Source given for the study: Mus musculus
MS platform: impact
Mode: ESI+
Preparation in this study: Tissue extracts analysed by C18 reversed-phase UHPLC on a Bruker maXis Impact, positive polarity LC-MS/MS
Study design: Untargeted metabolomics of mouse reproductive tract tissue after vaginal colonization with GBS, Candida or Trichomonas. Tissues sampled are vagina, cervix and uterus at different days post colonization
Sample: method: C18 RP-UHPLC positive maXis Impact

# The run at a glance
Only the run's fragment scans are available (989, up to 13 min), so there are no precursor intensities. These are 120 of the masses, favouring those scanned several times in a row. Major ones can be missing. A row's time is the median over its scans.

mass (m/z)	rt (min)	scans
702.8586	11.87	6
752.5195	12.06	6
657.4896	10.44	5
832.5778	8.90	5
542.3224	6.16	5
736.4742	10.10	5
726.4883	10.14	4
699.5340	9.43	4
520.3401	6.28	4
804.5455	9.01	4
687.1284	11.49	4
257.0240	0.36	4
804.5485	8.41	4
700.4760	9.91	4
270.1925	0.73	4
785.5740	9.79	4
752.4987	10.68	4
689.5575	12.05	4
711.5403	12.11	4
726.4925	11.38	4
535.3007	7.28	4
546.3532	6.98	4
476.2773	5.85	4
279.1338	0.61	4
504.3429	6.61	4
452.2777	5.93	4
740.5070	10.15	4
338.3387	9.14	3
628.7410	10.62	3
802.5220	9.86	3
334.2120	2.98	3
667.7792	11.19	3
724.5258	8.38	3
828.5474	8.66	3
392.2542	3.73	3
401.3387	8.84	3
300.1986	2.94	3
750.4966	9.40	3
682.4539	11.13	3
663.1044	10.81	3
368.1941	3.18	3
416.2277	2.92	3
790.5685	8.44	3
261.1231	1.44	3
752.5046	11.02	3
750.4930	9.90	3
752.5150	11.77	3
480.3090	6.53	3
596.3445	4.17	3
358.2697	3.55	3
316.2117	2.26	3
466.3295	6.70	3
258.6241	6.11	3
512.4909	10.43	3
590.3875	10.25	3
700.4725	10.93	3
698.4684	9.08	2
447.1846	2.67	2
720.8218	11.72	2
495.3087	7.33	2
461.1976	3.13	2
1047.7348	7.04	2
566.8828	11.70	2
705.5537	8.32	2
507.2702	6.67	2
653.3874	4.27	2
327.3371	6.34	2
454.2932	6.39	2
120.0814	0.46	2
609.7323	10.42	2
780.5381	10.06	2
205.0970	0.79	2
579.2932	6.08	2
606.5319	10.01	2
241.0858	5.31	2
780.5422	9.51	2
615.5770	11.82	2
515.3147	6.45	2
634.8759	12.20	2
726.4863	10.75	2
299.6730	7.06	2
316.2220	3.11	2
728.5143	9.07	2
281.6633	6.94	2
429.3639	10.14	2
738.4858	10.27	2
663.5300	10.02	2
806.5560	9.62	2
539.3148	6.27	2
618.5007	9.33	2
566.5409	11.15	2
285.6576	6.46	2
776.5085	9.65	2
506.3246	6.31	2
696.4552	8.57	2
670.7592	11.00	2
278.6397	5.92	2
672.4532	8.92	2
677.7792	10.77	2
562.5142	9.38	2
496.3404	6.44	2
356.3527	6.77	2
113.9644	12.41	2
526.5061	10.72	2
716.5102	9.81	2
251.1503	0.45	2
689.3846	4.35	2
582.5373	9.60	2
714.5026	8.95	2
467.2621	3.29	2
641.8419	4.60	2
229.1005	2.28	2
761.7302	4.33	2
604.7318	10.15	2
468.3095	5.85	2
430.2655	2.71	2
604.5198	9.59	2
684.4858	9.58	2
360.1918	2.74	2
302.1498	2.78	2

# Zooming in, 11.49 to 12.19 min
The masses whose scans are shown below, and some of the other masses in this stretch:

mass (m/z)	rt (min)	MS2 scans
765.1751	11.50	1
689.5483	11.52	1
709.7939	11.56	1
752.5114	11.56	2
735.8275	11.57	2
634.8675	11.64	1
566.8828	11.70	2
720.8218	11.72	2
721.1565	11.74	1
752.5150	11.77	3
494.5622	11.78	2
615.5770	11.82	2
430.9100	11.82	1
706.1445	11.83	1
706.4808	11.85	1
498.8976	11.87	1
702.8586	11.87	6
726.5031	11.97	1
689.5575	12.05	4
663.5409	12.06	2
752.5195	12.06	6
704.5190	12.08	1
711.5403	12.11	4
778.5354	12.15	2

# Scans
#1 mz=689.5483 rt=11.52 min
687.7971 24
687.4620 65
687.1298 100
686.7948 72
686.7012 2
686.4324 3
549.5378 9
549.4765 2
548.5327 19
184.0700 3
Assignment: Ion formula probably C41H78KO5+. Another ion of the same compound would help confirm this. Much of the strong signal is not assigned to this ion.

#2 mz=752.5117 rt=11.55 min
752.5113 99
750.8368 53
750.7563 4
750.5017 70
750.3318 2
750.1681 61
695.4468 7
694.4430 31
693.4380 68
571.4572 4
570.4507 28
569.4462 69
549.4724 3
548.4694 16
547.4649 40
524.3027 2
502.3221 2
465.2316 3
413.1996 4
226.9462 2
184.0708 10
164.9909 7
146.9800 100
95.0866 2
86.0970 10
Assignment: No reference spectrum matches. No formula scored well. Precursor loses C3H9N to 693.4380. Low-mass fragments fit 86.0970 C5H12N+.

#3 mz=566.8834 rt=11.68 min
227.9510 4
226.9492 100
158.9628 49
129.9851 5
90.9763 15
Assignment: Likely inorganic or metal-containing ion. Estimated probability 0.80.

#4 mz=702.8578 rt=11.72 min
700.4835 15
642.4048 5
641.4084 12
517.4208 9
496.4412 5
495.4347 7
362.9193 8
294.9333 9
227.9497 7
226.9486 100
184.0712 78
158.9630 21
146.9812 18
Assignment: Reads as salt cluster ion (C7H14O21P2Na9+). A better scan would help confirm this. Estimated probability 0.80.

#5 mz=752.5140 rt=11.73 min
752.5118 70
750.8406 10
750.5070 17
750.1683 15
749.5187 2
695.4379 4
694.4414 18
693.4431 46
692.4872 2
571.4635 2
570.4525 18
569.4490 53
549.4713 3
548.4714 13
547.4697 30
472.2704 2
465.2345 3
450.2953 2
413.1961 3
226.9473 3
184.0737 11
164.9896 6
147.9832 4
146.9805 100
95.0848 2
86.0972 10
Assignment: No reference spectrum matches. No formula scored well. Precursor loses C3H9N to 693.4431. Low-mass fragments fit 86.0972 C5H12N+.

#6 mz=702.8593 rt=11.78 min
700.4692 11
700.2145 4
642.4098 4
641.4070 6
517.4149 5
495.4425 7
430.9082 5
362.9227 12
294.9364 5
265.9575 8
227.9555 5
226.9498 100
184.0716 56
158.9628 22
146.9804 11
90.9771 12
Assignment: Likely salt cluster ion. A better scan would help confirm this. Estimated probability 0.80.

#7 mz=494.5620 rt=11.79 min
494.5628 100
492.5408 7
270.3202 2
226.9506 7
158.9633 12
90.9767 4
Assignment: Likely inorganic or metal-containing ion. Estimated probability 0.80.

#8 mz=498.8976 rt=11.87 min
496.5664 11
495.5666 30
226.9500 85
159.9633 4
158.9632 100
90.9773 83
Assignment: Likely salt cluster ion. Estimated probability 0.80.

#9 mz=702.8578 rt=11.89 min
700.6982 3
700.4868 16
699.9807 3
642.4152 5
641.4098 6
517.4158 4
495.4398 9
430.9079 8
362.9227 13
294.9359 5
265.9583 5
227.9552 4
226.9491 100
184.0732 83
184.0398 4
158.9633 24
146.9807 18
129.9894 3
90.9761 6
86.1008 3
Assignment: Reads as salt cluster ion (C7H14O21P2Na9+). A better scan would help confirm this. Estimated probability 0.80.

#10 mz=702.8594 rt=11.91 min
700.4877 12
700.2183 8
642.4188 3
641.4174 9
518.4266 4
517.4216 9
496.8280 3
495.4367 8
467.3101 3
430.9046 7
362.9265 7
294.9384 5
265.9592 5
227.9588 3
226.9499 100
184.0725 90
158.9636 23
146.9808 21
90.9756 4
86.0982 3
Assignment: Likely salt cluster ion. A better scan would help confirm this. Estimated probability 0.80.

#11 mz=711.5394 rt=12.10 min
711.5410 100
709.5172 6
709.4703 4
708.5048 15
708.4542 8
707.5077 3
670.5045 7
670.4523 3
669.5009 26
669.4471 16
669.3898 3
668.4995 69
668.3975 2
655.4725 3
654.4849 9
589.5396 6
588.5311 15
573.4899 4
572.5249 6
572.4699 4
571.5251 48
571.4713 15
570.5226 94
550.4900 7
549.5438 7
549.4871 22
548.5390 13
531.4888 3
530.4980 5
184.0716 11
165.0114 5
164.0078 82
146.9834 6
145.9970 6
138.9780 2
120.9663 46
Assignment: Composition C38H77N2NaO6P+; not identified further.

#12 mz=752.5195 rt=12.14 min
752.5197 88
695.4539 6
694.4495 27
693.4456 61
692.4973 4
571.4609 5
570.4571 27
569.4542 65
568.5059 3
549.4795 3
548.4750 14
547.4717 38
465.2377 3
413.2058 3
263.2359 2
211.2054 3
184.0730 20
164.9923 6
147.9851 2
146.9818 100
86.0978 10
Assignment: Likely formula C40H76NO8P ([M+Na]+, ion C40H76NNaO8P+). Estimated probability 0.82. Class: Glycerophospholipids.
Annotated peaks: 146.9818 = C2H5NaO4P+; 164.9923 = C2H7NaO5P+; 752.5197 = precursor

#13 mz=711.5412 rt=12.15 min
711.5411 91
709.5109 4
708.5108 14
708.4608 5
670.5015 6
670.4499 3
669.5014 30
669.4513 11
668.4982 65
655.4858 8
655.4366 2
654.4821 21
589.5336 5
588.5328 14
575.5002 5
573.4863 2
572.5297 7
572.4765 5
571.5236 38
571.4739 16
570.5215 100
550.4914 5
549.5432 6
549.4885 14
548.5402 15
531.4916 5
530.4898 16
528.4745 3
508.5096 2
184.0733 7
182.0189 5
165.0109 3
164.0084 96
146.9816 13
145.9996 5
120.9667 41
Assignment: Composition C38H77N2NaO6P+; not identified further. Estimated probability 0.92. Class: Organic phosphoric acids and derivatives.
Annotated peaks: 164.0084 = C2H8NNaO4P+; 182.0189 = C2H10NNaO5P+; 570.5215 = C36H69NNaO2+; 588.5328 = C36H71NNaO3+; 668.4982 = C36H72NNaO6P+ loss of C2H5N; 711.5411 = precursor

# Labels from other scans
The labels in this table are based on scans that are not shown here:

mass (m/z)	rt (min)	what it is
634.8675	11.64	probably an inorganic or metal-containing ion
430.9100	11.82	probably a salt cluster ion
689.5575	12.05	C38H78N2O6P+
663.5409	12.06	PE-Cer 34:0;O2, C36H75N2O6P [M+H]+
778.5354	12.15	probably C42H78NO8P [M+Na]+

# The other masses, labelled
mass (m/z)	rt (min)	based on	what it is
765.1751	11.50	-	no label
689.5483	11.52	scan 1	tentatively C41H78KO5+ (the spectrum may be mixed)
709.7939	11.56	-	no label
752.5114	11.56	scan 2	no label
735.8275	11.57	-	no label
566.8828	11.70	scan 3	probably an inorganic or metal-containing ion
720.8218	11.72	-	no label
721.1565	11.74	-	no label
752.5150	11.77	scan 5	no label
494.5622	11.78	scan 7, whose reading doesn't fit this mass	no label
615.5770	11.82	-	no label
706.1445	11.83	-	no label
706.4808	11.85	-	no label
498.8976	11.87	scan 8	probably a salt cluster ion
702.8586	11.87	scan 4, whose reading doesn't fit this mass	no label
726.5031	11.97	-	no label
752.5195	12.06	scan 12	probably C40H76NO8P [M+Na]+
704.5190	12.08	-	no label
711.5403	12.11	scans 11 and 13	probably C38H77N2NaO6P+